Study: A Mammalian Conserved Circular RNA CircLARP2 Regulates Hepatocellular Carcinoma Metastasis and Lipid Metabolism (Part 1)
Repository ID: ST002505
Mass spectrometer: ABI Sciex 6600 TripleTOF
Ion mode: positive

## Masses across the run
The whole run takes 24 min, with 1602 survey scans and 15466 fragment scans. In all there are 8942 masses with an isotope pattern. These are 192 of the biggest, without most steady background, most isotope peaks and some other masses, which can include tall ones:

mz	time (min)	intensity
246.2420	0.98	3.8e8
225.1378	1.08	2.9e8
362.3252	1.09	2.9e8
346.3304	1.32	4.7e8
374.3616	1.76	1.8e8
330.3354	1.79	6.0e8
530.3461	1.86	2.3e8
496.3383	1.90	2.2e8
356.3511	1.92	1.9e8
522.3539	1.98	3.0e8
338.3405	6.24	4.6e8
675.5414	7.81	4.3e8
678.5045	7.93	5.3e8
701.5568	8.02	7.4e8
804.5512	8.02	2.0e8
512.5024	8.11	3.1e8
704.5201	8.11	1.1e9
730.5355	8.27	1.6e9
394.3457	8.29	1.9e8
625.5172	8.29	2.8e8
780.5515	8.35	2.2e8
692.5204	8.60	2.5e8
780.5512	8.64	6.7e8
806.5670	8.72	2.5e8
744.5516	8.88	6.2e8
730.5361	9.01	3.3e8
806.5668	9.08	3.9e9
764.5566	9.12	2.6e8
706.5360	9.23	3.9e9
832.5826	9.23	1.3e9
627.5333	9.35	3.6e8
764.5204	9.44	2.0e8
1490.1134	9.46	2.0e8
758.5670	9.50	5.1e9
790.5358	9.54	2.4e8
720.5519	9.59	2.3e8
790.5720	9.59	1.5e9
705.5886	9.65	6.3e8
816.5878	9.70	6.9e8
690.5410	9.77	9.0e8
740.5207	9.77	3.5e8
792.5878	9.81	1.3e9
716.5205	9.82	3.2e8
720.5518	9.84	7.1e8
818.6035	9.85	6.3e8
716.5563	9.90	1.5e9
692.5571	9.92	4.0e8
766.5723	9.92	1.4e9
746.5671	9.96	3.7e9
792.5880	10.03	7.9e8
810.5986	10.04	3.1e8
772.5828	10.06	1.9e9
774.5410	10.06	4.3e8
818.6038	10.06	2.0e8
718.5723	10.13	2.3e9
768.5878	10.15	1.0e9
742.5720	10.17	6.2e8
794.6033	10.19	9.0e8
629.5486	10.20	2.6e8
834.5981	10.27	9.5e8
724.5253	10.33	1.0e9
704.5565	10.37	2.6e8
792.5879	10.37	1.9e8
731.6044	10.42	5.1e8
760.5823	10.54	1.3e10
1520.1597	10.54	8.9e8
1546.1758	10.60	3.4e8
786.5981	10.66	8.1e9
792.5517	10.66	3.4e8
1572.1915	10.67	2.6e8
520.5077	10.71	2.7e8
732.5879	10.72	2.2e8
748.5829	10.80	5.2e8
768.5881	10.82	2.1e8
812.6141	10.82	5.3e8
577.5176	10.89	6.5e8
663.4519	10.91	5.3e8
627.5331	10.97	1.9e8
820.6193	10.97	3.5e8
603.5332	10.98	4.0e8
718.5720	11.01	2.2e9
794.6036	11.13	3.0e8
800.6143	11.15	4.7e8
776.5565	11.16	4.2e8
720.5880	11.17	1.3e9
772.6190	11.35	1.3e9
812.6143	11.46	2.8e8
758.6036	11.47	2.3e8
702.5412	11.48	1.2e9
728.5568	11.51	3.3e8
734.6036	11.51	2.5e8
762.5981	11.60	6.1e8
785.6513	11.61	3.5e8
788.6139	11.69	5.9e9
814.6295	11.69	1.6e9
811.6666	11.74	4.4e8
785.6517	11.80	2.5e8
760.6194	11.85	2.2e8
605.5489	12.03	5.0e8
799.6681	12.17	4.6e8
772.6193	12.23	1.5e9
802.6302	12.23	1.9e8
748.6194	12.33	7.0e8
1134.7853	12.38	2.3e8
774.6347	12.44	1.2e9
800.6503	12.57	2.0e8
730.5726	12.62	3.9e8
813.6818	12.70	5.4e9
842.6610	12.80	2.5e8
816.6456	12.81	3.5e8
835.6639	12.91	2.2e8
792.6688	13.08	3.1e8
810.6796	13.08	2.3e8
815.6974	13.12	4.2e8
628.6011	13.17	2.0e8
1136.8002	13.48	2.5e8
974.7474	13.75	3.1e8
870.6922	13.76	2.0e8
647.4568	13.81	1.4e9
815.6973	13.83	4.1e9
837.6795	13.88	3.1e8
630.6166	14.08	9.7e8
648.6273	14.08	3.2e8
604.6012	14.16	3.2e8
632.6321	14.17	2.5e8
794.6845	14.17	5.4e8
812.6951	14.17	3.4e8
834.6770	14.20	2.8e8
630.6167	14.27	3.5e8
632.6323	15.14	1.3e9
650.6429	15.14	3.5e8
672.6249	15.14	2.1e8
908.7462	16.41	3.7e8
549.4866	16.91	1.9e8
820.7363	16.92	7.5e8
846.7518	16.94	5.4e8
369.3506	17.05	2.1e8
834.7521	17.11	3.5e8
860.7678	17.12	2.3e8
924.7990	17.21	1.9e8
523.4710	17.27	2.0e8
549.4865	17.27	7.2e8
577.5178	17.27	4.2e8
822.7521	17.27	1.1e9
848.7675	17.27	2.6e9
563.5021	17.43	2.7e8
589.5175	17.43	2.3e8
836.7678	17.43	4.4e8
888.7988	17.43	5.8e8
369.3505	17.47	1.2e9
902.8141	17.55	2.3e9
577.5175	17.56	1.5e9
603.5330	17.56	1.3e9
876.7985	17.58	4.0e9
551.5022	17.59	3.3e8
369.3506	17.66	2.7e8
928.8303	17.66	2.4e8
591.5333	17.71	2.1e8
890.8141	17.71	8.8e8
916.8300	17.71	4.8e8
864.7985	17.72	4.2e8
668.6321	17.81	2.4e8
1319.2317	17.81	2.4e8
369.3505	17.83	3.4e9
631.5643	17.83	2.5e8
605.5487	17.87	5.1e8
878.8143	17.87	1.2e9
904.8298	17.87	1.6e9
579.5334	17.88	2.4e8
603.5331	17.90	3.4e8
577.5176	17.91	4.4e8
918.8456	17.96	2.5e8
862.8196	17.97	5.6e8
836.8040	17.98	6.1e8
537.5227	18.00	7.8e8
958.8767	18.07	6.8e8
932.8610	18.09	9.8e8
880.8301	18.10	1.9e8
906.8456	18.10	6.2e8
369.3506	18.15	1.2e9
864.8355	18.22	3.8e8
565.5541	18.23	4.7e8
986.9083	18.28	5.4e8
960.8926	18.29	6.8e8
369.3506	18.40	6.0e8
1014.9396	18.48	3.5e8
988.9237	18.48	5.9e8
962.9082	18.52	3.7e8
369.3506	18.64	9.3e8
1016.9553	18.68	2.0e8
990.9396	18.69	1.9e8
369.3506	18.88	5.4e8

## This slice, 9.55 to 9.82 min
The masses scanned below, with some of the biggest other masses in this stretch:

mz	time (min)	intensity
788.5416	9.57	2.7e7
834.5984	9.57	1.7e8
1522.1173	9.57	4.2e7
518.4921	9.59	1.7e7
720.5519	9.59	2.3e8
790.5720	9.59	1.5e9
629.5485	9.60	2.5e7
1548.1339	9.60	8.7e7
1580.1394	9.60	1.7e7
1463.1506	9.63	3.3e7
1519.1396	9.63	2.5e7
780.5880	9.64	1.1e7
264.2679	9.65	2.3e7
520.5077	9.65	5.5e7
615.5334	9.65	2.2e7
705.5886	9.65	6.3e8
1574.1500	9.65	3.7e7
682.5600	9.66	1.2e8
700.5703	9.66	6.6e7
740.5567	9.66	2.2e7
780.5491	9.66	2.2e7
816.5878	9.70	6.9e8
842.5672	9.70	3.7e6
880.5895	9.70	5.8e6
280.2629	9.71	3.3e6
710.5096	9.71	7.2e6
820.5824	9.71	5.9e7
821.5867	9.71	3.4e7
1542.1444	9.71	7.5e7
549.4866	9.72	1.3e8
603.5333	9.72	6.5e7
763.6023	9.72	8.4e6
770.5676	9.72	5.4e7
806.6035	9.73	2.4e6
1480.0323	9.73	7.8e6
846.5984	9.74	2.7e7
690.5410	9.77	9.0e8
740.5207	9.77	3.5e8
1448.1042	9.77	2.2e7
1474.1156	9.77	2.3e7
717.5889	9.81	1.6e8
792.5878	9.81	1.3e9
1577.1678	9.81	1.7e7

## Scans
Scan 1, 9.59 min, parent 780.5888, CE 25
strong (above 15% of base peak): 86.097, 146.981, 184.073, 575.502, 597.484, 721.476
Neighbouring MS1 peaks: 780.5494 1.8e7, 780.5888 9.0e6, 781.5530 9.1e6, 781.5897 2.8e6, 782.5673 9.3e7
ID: Tentative composition C45H83NO7P+. The spectrum may be mixed.
Peak formulas, by exact mass: 86.097 C5H12N+; 184.073 C5H15NO4P+; 575.502 C37H67O4+; 597.484 C32H70O7P+ loss of C13H13N

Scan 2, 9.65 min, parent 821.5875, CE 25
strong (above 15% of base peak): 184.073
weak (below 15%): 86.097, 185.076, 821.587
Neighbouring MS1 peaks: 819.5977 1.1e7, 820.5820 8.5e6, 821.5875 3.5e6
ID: Tentative composition C47H83NO8P+.

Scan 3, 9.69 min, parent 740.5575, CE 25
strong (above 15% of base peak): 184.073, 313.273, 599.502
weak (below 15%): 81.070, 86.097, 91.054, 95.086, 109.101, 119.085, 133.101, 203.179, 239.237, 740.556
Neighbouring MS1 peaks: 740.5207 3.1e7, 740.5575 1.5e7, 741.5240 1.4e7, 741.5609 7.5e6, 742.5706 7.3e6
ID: Tentative composition C42H79NO7P+. The spectrum may be mixed.
Peak formulas, by exact mass: 95.086 C7H11+; 184.073 C5H15NO4P+; 203.179 C15H23+; 313.273 C19H37O3+; 599.502 C39H67O4+; 740.556 C42H79NO7P+ (precursor)

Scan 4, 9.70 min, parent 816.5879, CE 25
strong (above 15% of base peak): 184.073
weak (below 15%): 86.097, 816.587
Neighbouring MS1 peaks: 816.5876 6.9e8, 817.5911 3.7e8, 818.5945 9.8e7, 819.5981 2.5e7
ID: C48H83NO7P+; most likely C48H82NO7P as [M+H]+. No structure assigned. Estimated probability 0.94. Class: Glycerophospholipids.
Peak formulas, by exact mass: 86.097 C5H12N+; 184.073 C5H15NO4P+; 816.587 C48H83NO7P+ (precursor)

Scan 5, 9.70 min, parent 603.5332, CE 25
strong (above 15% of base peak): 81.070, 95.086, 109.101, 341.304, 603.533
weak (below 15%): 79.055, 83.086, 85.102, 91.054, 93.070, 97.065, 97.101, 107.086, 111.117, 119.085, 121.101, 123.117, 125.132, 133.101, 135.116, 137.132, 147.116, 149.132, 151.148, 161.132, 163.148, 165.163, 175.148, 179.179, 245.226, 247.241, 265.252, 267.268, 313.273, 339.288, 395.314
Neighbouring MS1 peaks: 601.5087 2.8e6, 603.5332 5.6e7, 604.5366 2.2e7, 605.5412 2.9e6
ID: Composition C39H71O4+; not identified further. Estimated probability 0.99. Class: Glycerolipids.
Peak formulas, by exact mass: 79.055 C6H7+; 81.070 C6H9+; 83.086 C6H11+; 85.102 C6H13+; 93.070 C7H9+; 95.086 C7H11+; 97.065 C6H9O+; 97.101 C7H13+; 107.086 C8H11+; 109.101 C8H13+; 111.117 C8H15+; 119.085 C9H11+; 121.101 C9H13+; 123.117 C9H15+; 125.132 C9H17+; 133.101 C10H13+; 135.116 C10H15+; 137.132 C10H17+; 147.116 C11H15+; 149.132 C11H17+; 151.148 C11H19+; 161.132 C12H17+; 163.148 C12H19+; 165.163 C12H21+; 175.148 C13H19+; 179.179 C13H23+; 245.226 C18H29+; 247.241 C18H31+; 265.252 C18H33O+; 267.268 C18H35O+; 313.273 C19H37O3+; 339.288 C21H39O3+; 341.304 C21H41O3+; 603.533 C39H71O4+ (precursor)

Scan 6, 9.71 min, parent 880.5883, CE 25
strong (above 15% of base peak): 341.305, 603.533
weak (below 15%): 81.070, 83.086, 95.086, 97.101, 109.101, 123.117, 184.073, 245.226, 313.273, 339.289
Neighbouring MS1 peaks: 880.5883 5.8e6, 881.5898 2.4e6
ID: PI 36:2, C45H83O13P, [M+NH4]+; phosphatidylinositol by its class-specific fragments. Only the total of carbons and double bonds is known.
Peak formulas, by exact mass: 81.070 C6H9+; 95.086 C7H11+; 313.273 C19H37O3+; 341.305 C21H41O3+; 603.533 C39H71O4+

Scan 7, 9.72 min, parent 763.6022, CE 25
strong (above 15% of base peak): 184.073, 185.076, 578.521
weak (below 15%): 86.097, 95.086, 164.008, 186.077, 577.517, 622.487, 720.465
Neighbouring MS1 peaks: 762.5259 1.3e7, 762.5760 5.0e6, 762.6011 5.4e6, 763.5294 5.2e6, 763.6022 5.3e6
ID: Likely the lipid PC 34:0 (C42H84NO8P, [M+H]+). What was isolated is the M+1 isotope of that ion. Estimated probability 0.86.

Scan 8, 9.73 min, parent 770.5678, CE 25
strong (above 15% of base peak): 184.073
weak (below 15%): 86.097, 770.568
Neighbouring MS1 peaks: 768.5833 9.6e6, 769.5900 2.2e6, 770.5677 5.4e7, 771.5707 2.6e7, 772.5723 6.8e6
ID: Composition C43H81NO8P+; not identified further. Estimated probability 0.99. Class: Glycerophospholipids.
Peak formulas, by exact mass: 184.073 C5H15NO4P+; 770.568 C43H81NO8P+ (precursor)

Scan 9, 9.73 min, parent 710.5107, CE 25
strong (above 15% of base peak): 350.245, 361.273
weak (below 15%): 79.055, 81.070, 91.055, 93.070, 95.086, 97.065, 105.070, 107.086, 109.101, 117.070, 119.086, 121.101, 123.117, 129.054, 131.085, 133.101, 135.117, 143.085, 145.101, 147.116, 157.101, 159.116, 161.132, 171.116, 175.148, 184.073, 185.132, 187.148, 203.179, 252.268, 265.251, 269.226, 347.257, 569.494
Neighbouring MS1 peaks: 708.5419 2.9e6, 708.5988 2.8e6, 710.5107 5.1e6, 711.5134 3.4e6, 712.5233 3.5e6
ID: Composition C40H73NO7P+; not identified further. Estimated probability 1.00. Class: Glycerophospholipids.
Peak formulas, by exact mass: 79.055 C6H7+; 81.070 C6H9+; 91.055 C7H7+; 93.070 C7H9+; 95.086 C7H11+; 97.065 C6H9O+; 105.070 C8H9+; 107.086 C8H11+; 109.101 C8H13+; 117.070 C9H9+; 119.086 C9H11+; 121.101 C9H13+; 129.054 C6H9O3+; 131.085 C10H11+; 133.101 C10H13+; 135.117 C10H15+; 147.116 C11H15+; 157.101 C12H13+; 171.116 C13H15+; 203.179 C15H23+; 252.268 C17H34N+; 269.226 C20H29+; 350.245 C17H37NO4P+; 361.273 C23H37O3+

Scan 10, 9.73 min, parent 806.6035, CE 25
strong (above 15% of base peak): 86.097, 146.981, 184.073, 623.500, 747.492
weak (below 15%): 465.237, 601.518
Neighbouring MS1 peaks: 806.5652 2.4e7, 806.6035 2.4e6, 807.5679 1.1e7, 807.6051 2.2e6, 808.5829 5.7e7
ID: Tentative composition C47H85NO7P+. The call may need more than this one scan. Estimated probability 0.75. The spectrum may be mixed.
Peak formulas, by exact mass: 86.097 C5H12N+; 184.073 C5H15NO4P+; 601.518 C39H69O4+; 623.500 C34H72O7P+ loss of C13H13N

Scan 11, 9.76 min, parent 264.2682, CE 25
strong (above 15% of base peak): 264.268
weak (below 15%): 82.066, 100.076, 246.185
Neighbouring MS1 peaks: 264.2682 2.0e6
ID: Composition C18H34N+; not identified further.

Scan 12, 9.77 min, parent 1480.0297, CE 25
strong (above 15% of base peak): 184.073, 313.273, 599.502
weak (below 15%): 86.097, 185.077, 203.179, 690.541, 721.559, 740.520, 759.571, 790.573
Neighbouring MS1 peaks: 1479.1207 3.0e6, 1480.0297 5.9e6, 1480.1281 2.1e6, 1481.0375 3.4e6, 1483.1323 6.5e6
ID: Tentatively the lipid PE 36:4 (C41H74NO8P, [2M+H]+). Another ion of the same compound would help confirm this. Estimated probability 0.54.
Peak formulas, by exact mass: 184.073 C5H15NO4P+; 313.273 C19H37O3+

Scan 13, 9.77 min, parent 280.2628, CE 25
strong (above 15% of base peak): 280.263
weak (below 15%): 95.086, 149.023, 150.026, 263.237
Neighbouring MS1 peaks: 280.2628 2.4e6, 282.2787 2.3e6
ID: Composition C18H34NO+; not identified further.

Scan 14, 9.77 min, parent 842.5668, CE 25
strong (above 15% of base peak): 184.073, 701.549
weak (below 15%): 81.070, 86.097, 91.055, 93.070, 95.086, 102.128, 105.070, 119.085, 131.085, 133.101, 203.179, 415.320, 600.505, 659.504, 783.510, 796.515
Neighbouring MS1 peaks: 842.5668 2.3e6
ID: Tentative composition C47H82NNaO8P+. Another ion of the same compound would help confirm this. Estimated probability 0.79.
Peak formulas, by exact mass: 86.097 C5H12N+; 415.320 C27H43O3+; 659.504 C44H67O4+

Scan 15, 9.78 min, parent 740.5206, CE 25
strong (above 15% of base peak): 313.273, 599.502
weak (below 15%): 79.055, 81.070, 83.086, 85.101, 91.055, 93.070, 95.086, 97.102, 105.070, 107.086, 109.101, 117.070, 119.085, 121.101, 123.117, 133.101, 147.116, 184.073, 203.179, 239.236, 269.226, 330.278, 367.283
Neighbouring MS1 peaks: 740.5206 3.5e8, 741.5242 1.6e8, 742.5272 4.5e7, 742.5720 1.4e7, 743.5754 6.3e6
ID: Composition C41H75NO8P+; not identified further. Estimated probability 1.00. Class: Glycerophospholipids.
Peak formulas, by exact mass: 81.070 C6H9+; 85.101 C6H13+; 91.055 C7H7+; 95.086 C7H11+; 109.101 C8H13+; 119.085 C9H11+; 133.101 C10H13+; 184.073 C5H15NO4P+; 203.179 C15H23+; 239.236 C16H31O+; 313.273 C19H37O3+; 330.278 C22H36NO+; 599.502 C39H67O4+ loss of C2H8NO4P

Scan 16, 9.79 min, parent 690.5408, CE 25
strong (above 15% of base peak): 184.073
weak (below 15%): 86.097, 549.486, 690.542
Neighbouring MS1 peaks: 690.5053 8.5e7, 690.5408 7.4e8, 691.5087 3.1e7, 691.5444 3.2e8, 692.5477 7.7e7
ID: Composition C38H77NO7P+; not identified further. Estimated probability 0.99. Class: Glycerophospholipids.
Peak formulas, by exact mass: 184.073 C5H15NO4P+; 549.486 C35H65O4+; 690.542 C38H77NO7P+ (precursor)

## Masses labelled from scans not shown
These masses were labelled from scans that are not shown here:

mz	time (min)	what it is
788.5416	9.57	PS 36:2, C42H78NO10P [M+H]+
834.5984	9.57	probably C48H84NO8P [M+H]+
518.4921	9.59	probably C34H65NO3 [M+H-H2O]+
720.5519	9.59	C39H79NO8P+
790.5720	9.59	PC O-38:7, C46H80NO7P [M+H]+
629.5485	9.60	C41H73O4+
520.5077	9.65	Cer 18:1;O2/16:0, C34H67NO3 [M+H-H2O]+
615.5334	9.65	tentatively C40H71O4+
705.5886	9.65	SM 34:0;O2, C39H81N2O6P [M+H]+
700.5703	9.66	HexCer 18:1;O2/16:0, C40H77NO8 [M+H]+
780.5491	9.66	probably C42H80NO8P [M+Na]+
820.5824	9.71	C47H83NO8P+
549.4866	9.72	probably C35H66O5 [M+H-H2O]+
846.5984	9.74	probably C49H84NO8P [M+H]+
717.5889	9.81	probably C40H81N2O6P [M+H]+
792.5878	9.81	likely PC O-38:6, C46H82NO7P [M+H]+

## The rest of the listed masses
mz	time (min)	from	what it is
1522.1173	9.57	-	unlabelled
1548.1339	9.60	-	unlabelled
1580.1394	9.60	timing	probably [2M+H]+ of the molecule that gives 790.5720 (PC O-38:7)
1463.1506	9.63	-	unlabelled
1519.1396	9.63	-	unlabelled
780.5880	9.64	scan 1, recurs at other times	tentatively C45H83NO7P+ (the spectrum may be mixed) (perhaps background, or a peak's tail)
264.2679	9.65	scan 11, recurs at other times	probably C18H34N+ (perhaps background, or a peak's tail)
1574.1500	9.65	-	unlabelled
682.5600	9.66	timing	probably [M+H-H2O]+ of the molecule that gives 700.5703 (HexCer 18:1;O2/16:0)
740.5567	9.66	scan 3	tentatively C42H79NO7P+ (the spectrum may be mixed)
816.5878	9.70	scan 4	probably C48H82NO7P [M+H]+
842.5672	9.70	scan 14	tentatively C47H82NNaO8P+
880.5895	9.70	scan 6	PI 36:2, C45H83O13P [M+NH4]+
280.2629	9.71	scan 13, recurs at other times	probably C18H34NO+ (perhaps background, or a peak's tail)
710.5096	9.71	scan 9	C40H73NO7P+
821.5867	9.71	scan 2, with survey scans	probably an isotope peak of 820.5824
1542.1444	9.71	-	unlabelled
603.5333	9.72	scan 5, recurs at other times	C39H71O4+ (perhaps background, or a peak's tail)
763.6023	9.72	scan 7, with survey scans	probably an isotope peak of 762.6010
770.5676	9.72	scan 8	C43H81NO8P+
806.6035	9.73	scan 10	tentatively C47H85NO7P+ (the spectrum may be mixed)
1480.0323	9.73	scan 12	tentatively PE 36:4, C41H74NO8P [2M+H]+
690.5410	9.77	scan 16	C38H77NO7P+
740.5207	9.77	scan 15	C41H75NO8P+
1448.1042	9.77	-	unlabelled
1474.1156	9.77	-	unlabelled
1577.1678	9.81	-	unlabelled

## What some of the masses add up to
- At 9.59 min, 2 masses probably come from one molecule, PC O-38:7 (C46H80NO7P): 790.5720 [M+H]+ and 1580.1394 [2M+H]+.
- At 9.66 min, 2 masses probably come from one molecule, HexCer 18:1;O2/16:0 (C40H77NO8): 700.5703 [M+H]+ and 682.5600 [M+H-H2O]+.